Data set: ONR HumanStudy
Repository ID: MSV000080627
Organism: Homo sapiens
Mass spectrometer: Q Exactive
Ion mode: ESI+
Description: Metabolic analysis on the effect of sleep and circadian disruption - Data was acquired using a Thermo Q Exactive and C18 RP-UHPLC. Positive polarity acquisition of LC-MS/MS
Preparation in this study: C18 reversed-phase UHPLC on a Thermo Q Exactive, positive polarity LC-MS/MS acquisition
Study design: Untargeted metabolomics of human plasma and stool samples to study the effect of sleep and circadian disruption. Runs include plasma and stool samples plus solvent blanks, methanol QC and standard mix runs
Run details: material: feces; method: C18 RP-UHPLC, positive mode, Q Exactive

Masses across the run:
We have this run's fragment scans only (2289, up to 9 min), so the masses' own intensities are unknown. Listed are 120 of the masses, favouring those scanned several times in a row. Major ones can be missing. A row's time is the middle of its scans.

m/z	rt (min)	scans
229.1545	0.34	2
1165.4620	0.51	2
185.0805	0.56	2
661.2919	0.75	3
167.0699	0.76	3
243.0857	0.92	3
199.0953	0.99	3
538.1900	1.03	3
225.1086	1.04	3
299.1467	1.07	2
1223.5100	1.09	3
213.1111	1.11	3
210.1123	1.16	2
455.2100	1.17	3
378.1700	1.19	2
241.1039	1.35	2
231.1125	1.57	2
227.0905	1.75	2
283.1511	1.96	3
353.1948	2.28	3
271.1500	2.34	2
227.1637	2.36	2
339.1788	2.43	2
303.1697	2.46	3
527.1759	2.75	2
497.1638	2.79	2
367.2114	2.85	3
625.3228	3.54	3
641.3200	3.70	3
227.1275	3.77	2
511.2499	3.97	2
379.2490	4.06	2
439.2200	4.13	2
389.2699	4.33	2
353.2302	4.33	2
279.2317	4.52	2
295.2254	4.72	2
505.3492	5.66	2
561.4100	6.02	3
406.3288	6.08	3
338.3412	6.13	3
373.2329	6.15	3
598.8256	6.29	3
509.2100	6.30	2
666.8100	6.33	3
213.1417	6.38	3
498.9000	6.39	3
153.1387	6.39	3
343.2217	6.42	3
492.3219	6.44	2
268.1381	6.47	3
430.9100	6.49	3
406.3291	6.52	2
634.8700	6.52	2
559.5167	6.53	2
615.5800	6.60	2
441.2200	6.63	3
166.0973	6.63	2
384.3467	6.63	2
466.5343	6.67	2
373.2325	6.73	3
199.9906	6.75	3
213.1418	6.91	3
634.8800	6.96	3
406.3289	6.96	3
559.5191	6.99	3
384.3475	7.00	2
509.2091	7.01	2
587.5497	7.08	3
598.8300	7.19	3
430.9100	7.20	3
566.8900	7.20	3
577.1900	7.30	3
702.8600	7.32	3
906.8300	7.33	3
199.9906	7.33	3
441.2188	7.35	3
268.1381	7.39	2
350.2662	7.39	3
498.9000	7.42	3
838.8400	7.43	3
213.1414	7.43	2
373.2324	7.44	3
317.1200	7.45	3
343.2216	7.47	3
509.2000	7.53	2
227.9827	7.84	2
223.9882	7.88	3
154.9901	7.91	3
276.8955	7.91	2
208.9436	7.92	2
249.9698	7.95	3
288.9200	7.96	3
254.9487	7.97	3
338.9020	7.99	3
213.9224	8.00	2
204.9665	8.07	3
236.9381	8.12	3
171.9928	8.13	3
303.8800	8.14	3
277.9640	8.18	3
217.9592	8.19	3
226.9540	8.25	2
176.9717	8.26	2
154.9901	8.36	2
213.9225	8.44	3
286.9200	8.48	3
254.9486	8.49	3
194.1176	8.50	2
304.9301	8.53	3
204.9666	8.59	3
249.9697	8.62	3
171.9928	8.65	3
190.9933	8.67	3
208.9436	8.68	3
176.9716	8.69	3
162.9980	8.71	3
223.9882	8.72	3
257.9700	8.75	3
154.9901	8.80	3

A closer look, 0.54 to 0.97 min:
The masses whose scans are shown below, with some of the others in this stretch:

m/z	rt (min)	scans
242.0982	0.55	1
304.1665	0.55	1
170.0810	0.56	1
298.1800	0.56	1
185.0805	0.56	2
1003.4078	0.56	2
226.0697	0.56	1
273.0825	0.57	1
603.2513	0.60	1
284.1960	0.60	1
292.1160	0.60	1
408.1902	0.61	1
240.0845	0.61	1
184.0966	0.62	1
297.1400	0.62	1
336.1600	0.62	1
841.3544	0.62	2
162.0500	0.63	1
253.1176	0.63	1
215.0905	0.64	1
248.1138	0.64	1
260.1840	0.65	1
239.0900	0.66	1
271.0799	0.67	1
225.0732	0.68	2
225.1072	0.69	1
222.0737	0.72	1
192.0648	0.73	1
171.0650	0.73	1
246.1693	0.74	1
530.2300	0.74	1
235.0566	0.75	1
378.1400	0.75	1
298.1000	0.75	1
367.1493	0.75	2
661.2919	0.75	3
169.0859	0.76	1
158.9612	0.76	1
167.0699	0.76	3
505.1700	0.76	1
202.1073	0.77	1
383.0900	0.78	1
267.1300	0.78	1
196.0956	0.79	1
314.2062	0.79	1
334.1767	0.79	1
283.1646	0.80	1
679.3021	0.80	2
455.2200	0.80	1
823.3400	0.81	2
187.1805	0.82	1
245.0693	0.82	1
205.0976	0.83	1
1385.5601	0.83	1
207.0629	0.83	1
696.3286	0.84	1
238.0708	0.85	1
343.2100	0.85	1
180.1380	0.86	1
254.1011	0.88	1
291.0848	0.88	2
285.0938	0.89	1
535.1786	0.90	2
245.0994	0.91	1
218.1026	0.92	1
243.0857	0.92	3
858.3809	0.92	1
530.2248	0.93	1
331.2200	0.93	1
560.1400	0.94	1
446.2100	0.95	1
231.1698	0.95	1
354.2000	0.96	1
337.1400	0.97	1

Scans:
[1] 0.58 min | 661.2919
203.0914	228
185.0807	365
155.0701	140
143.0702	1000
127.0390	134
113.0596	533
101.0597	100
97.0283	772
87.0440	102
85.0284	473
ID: Best ion formula, uncertain: C27H49O18+. Confidence 0.81.
Peak assignments: 85.0284 = C4H5O2+; 87.0440 = C4H7O2+; 97.0283 = C5H5O2+; 101.0597 = C5H9O2+; 113.0596 = C6H9O2+; 127.0390 = C6H7O3+; 143.0702 = C7H11O3+; 155.0701 = C8H11O3+; 185.0807 = C9H13O4+; 203.0914 = C9H15O5+

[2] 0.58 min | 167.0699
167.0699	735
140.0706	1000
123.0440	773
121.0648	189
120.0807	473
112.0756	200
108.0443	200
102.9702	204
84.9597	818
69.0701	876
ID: Losses from the precursor: CH2O2 to 121.0648. Low-mass fragments fit 69.0701 C5H9+. Formula: undetermined. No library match.

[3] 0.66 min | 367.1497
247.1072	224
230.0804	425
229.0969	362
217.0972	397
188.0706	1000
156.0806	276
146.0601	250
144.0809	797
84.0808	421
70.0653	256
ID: Tentatively 1-beta-D-Glucopyranosyl-L-tryptophan, NC(Cc1cn(C2OC(CO)C(O)C(O)C2O)c2ccccc12)C(=O)O or a related isomer (C17H22N2O7, [M+H]+). Confidence 0.69.
Structure candidates for C17H22N2O7 [M+H]+, most likely first: 1-beta-D-Glucopyranosyl-L-tryptophan, NC(Cc1cn(C2OC(CO)C(O)C(O)C2O)c2ccccc12)C(=O)O, p=20%; Tryptophan 2-C-mannoside, NC(Cc1c(C2OC(CO)C(O)C(O)C2O)[nH]c2ccccc12)C(=O)O, p=7%; not listed, p=73%
Peak assignments: 70.0653 = C4H8N+; 84.0808 = C5H10N+; 144.0809 = C10H10N+; 146.0601 = C9H8NO+; 156.0806 = C11H10N+; 188.0706 = C11H10NO2+; 217.0972 = C12H13N2O2+; 229.0969 = C13H13N2O2+; 230.0804 = C13H12NO3+; 247.1072 = C13H15N2O3+

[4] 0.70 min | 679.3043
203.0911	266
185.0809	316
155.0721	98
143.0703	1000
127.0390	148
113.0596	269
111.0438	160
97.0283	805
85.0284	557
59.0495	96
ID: Low-mass fragments fit 85.0284 C4H5O2+, 59.0495 C3H7O+. Formula: undetermined. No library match.

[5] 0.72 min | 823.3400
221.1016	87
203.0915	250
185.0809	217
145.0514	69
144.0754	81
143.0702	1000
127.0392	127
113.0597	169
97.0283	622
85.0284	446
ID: Low-mass fragments fit 127.0392 C6H7O3+, 85.0284 C4H5O2+. Formula: undetermined. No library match.

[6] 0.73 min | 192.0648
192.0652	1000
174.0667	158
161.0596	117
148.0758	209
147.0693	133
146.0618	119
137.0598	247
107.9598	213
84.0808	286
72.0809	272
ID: Likely formula C10H9NO3 ([M+H]+, ion C10H10NO3+).

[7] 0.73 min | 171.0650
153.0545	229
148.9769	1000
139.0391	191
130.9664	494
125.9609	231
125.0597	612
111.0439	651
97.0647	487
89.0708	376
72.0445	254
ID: Likely formula C8H10O4 ([M+H]+, ion C8H11O4+). Much of the strong signal is not assigned to this ion.

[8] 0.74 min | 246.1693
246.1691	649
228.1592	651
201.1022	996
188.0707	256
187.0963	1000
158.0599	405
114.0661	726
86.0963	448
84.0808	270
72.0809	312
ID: Best ion formula, uncertain: C12H24NO4+. Confidence 0.84.
Peak assignments: 72.0809 = C4H10N+; 84.0808 = C5H10N+; 86.0963 = C5H12N+; 187.0963 = C9H15O4+ loss of C3H9N; 228.1592 = C12H22NO3+ loss of H2O; 246.1691 = precursor

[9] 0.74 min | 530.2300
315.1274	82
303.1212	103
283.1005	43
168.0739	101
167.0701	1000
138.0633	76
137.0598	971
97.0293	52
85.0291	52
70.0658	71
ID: Low-mass fragments fit 97.0293 C5H5O2+, 85.0291 C4H5O2+, 70.0658 C4H8N+. Formula: undetermined. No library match.

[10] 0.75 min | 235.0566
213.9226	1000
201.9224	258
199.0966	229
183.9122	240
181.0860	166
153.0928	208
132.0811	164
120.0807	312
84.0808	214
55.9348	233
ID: Formula: undetermined. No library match.

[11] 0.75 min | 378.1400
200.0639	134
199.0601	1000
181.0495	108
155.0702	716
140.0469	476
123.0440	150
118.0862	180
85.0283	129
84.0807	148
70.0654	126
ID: [M+NH4]+ of C15H20O10: Glucosyringic acid, COc1cc(C(=O)O)cc(OC)c1OC1OC(CO)C(O)C(O)C1O, or an isomer much like it. Confidence 0.91. Class: Tannins.
Structure candidates for C15H20O10 [M+NH4]+, most likely first: Glucosyringic acid, COc1cc(C(=O)O)cc(OC)c1OC1OC(CO)C(O)C(O)C1O, p=39%; Benzoic acid + 1O, 2MeO, O-Hex, COc1cc(C(=O)OC2OC(CO)C(O)C(O)C2O)cc(OC)c1O, p=12%; not listed, p=49%
Peak assignments: 85.0283 = C4H5O2+; 123.0440 = C7H7O2+; 140.0469 = C7H8O3+•; 155.0702 = C8H11O3+; 181.0495 = C9H9O4+; 199.0601 = C9H11O5+

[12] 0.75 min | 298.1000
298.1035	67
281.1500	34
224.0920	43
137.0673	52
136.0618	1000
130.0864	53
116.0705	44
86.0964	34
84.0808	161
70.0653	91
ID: Low-mass fragments fit 84.0808 C5H10N+, 70.0653 C4H8N+. Formula: undetermined. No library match.

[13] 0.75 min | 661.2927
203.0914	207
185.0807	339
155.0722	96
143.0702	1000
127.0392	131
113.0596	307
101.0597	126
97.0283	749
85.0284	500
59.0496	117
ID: Best ion formula, uncertain: C27H49O18+. Confidence 0.81.
Peak assignments: 59.0496 = C3H7O+; 85.0284 = C4H5O2+; 97.0283 = C5H5O2+; 101.0597 = C5H9O2+; 113.0596 = C6H9O2+; 127.0392 = C6H7O3+; 143.0702 = C7H11O3+; 185.0807 = C9H13O4+; 203.0914 = C9H15O5+

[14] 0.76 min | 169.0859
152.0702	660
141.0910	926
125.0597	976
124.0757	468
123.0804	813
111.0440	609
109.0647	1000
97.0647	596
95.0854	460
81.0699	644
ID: Formula only (level 4): ion C9H13O3+; adduct uncertain.
Peak assignments: 81.0699 = C6H9+ loss of C3H4O3; 95.0854 = C7H11+ loss of C2H2O3; 97.0647 = C6H9O+ loss of C3H4O2; 109.0647 = C7H9O+ loss of C2H4O2; 111.0440 = C6H7O2+ loss of C3H6O; 125.0597 = C7H9O2+ loss of C2H4O; 141.0910 = C8H13O2+ loss of CO

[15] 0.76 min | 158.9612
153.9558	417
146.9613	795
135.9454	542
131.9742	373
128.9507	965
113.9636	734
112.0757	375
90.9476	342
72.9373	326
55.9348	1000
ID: Reads as inorganic or metal-containing ion. Confidence 0.80.

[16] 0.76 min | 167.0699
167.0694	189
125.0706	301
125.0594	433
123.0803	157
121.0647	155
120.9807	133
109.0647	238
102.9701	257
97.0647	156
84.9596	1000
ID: Likely formula C9H10O3 ([M+H]+, ion C9H11O3+). Much of the strong signal is not assigned to this ion.

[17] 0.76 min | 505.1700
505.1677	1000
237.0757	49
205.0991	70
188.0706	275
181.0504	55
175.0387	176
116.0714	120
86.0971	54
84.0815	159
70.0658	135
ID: Low-mass fragments fit 116.0714 C5H10NO2+, 86.0971 C5H12N+, 84.0815 C5H10N+, 70.0658 C4H8N+. Formula: undetermined. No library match.

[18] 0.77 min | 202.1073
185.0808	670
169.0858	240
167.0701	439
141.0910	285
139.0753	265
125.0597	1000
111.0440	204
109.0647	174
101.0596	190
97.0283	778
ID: Ion formula C9H16NO4+; adduct and structure open. Confidence 0.99.
Peak assignments: 97.0283 = C5H5O2+; 101.0596 = C5H9O2+; 109.0647 = C7H9O+ loss of C2H7NO3; 111.0440 = C6H7O2+ loss of C3H9NO2; 125.0597 = C7H9O2+ loss of C2H7NO2; 139.0753 = C8H11O2+ loss of CH5NO2; 141.0910 = C8H13O2+ loss of CH3NO2; 167.0701 = C9H11O3+ loss of H2O + NH3; 185.0808 = C9H13O4+ loss of NH3

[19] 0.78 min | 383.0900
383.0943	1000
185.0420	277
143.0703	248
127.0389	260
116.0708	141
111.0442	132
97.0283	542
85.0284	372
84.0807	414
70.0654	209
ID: Ranked ion formulas (unconfirmed): C16H19N2O7S+ 0.51. If right, neutral C16H18N2O7S, [M+H]+. If C16H19N2O7S+: assigned product ions: 185.0420 C12H9S+, 143.0703 C7H11O3+, 127.0389 C6H7O3+, 116.0708 C5H10NO2+, 111.0442 C6H7O2+, 97.0283 C5H5O2+, 85.0284 C4H5O2+, 84.0807 C5H10N+, 70.0654 C4H8N+. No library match.

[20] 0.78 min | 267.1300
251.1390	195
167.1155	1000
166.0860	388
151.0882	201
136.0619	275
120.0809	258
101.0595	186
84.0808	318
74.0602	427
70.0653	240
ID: Low-mass fragments fit 84.0808 C5H10N+, 74.0602 C3H8NO+, 70.0653 C4H8N+. Formula: undetermined. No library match.

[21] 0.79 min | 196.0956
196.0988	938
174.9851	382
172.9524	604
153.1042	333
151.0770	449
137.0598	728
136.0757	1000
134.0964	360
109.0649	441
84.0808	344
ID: Losses from the precursor: C2H4O2 to 136.0757. Low-mass fragments fit 134.0964 C9H12N+, 84.0808 C5H10N+. Formula: undetermined. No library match.

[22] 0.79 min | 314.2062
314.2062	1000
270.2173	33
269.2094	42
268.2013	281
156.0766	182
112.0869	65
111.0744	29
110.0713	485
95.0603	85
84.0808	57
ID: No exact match. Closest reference: a known compound, CCCCCCCCC(=O)NC(Cc1c[nH]cn1)C(=O)O ([M+H]+ 296.1969), shifted by +18.0106 (+H2O). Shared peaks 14, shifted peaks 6. Ion formula C15H28N3O4+. Probably water added: a hydrated form, or a less dehydrated ion of the same compound; the site is not known. The formula is firmer than the structure.
Peak assignments: 84.0808 = C5H10N+; 95.0603 = C5H7N2+; 110.0713 = C5H8N3+; 112.0869 = C5H10N3+; 156.0766 = C6H10N3O2+; 268.2013 = C14H26N3O2+ loss of CH2O2; 270.2173 = C14H28N3O2+ loss of CO2; 314.2062 = precursor

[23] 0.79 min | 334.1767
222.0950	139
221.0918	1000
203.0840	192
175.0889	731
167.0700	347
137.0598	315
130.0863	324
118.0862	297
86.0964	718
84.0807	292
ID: Likely formula C17H23N3O4 ([M+H]+, ion C17H24N3O4+). Confidence 0.73.
Structure candidates for C17H23N3O4 [M+H]+, most likely first: CC(C)CC(NC(=O)C(N)CC1C(=O)Nc2ccccc21)C(=O)O, p=14%; CC(C)CC(N)C(=O)NC(CC1C(=O)Nc2ccccc21)C(=O)O (in silico), p=7%; not listed, p=79%
Peak assignments: 84.0807 = C5H10N+; 86.0964 = C5H12N+; 118.0862 = C5H12NO2+; 130.0863 = C6H12NO2+; 137.0598 = C8H9O2+; 167.0700 = C9H11O3+; 221.0918 = C11H13N2O3+

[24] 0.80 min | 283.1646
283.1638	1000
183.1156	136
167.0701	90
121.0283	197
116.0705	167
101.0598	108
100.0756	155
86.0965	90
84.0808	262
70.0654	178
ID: Ranked ion formulas (unconfirmed): C14H23N2O4+ 0.73. If right, neutral C14H22N2O4, [M+H]+. If C14H23N2O4+: peaks explained: 167.0701 C9H11O3+, 121.0283 C7H5O2+, 116.0705 C5H10NO2+, 101.0598 C5H9O2+, 100.0756 C5H10NO+, 86.0965 C5H12N+, 84.0808 C5H10N+, 70.0654 C4H8N+. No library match.

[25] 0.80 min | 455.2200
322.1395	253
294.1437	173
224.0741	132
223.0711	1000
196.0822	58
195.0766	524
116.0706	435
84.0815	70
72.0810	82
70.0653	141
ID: Low-mass fragments fit 116.0706 C5H10NO2+, 84.0815 C5H10N+, 72.0810 C4H10N+, 70.0653 C4H8N+. Formula: undetermined. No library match.

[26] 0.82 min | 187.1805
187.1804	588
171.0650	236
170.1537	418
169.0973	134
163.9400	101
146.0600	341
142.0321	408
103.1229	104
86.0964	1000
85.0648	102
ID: Likely formula C10H22N2O ([M+H]+, ion C10H23N2O+). Confidence 0.93.
Peak assignments: 85.0648 = C5H9O+; 86.0964 = C5H12N+; 103.1229 = C5H15N2+ loss of C5H8O; 170.1537 = C10H20NO+ loss of NH3; 187.1804 = precursor

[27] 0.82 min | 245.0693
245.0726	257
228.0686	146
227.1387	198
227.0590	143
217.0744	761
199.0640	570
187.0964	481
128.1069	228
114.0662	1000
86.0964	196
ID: Losses from the precursor: H2O to 227.0590, CO to 217.0744, CH2O2 to 199.0640. Ranked ion formulas (unconfirmed): C8H13N4O3S+ 0.51. If right, neutral C8H12N4O3S, [M+H]+. If C8H13N4O3S+: peaks explained: 227.0590 C8H11N4O2S+, 217.0744 C7H13N4O2S+, 199.0640 C7H11N4OS+, 114.0662 C4H8N3O+, 86.0964 C5H12N+. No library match.

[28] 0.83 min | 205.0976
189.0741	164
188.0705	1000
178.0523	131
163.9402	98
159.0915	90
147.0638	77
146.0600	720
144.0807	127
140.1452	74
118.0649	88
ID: Level 3: C11H12N2O2 | [M+H]+ | Tryptophan or isomer | NC(Cc1c[nH]c2ccccc12)C(=O)O Ambiguous: O=C(O)CNCc1c[nH]c2ccccc12 fits too. Belongs to Organoheterocyclic compounds > Indoles and derivatives.
Peak assignments: 118.0649 = C8H8N+ loss of C3H5NO2; 144.0807 = C10H10N+ loss of CH3NO2; 146.0600 = C9H8NO+ loss of C2H5NO; 159.0915 = C10H11N2+ loss of CH2O2; 188.0705 = C11H10NO2+ loss of NH3

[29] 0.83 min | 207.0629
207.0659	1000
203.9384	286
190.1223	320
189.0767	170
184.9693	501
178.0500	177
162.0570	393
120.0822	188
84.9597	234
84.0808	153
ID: Formula: undetermined. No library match.

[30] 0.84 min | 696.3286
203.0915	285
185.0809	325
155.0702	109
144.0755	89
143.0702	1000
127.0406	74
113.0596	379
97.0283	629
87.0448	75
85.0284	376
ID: Likely formula C27H50O19 ([M+NH4]+, ion C27H54NO19+). Confidence 0.81.
Peak assignments: 85.0284 = C4H5O2+; 87.0448 = C4H7O2+; 97.0283 = C5H5O2+; 113.0596 = C6H9O2+; 143.0702 = C7H11O3+; 155.0702 = C8H11O3+; 185.0809 = C9H13O4+; 203.0915 = C9H15O5+

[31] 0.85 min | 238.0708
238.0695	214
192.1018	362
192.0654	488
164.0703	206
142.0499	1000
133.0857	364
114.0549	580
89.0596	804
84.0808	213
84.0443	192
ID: [M+H]+ of C11H11NO5; best candidate, uncertain: O=C(CN1C(=O)CCC1C(=O)O)c1ccco1. Confidence 0.65.
Structure candidates for C11H11NO5 [M+H]+, most likely first: O=C(CN1C(=O)CCC1C(=O)O)c1ccco1, p=65%; not listed, p=35%
Peak assignments: 84.0443 = C4H6NO+; 114.0549 = C5H8NO2+; 142.0499 = C6H8NO3+ loss of C5H4O2; 164.0703 = C9H10NO2+ loss of C2H2O3; 192.0654 = C10H10NO3+ loss of CH2O2; 238.0695 = precursor

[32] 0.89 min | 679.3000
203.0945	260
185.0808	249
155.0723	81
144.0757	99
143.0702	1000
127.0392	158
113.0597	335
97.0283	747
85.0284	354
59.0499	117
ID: Appears at about the same time as scan 30, and the two masses fit one molecule, C27H50O19, as [M+NH4]+ there and [M+H]+ here. That would make the ion C27H51O19+.
Peak assignments: 59.0499 = C3H7O+; 85.0284 = C4H5O2+; 97.0283 = C5H5O2+; 113.0597 = C6H9O2+; 127.0392 = C6H7O3+; 143.0702 = C7H11O3+; 185.0808 = C9H13O4+

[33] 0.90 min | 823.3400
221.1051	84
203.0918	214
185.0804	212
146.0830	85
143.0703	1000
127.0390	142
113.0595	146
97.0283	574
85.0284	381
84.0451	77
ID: Low-mass fragments fit 85.0284 C4H5O2+, 84.0451 C4H6NO+. Formula: undetermined. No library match.

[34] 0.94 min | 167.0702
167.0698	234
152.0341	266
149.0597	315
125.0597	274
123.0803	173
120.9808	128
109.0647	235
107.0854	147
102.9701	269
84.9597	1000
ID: Likely formula C9H10O3 ([M+H]+, ion C9H11O3+).

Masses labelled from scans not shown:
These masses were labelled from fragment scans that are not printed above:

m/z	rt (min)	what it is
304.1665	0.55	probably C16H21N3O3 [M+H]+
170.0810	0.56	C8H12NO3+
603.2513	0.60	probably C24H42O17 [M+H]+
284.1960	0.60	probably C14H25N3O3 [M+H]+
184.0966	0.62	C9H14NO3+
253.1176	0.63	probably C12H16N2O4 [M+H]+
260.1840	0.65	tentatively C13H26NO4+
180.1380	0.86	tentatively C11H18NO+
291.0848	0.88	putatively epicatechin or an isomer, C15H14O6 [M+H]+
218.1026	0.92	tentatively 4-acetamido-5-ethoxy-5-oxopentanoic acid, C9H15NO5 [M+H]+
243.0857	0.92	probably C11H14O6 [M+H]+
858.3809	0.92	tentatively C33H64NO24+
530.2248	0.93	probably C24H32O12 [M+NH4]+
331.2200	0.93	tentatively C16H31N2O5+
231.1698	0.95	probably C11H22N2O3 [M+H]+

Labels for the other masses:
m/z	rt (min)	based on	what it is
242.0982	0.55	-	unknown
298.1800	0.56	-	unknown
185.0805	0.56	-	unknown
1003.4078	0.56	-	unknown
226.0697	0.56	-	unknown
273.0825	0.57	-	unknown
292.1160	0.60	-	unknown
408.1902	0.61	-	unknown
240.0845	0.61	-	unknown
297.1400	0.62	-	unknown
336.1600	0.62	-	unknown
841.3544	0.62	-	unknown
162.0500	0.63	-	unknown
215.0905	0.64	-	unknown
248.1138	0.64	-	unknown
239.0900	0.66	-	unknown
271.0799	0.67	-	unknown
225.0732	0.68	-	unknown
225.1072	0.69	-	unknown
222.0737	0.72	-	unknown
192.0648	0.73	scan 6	probably C10H9NO3 [M+H]+
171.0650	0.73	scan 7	probably C8H10O4 [M+H]+ (the spectrum may be mixed)
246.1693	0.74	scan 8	tentatively C12H24NO4+
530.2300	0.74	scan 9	unknown
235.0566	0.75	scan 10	unknown
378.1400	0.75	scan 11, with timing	Glucosyringic acid or an isomer, C15H20O10 [M+NH4]+, though it may just be [M+2Na-H]+ of the molecule that gives 334.1767 (C17H23N3O4)
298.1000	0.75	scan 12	unknown
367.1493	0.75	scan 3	tentatively 1-beta-D-Glucopyranosyl-L-tryptophan or an isomer, C17H22N2O7 [M+H]+
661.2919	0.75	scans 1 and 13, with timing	probably [M+H-H2O]+ of the molecule that gives 696.3286 (C27H50O19)
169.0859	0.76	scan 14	C9H13O3+
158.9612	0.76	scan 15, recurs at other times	probably an inorganic or metal-containing ion (perhaps background, or a peak's tail)
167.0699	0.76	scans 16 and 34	probably C9H10O3 [M+H]+ (the spectrum may be mixed)
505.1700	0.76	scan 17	unknown
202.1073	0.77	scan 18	C9H16NO4+
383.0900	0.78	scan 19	unknown
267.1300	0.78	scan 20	unknown
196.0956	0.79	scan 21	unknown
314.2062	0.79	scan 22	C15H28N3O4+
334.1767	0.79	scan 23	probably C17H23N3O4 [M+H]+
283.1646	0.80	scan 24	unknown
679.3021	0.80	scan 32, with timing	probably [M+H]+ of the molecule that gives 696.3286 (C27H50O19)
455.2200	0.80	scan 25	unknown
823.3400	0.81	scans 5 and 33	unknown
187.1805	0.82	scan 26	probably C10H22N2O [M+H]+
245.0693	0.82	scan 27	unknown
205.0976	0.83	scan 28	tentatively Tryptophan or an isomer, C11H12N2O2 [M+H]+
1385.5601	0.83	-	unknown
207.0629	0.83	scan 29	unknown
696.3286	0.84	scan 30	probably C27H50O19 [M+NH4]+
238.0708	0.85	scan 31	tentatively O=C(CN1C(=O)CCC1C(=O)O)c1ccco1, C11H11NO5 [M+H]+
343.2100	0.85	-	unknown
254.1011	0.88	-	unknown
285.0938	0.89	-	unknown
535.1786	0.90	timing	probably [M+Na]+ of the molecule that gives 530.2248 (C24H32O12)
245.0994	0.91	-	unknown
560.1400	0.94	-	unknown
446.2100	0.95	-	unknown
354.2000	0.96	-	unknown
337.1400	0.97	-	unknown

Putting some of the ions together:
- At 0.84 min, 3 masses probably come from one molecule, C27H50O19: 696.3286 [M+NH4]+, 679.3021 [M+H]+ and 661.2919 [M+H-H2O]+.
- At 0.93 min, 2 masses probably come from one molecule, C24H32O12: 530.2248 [M+NH4]+ and 535.1786 [M+Na]+.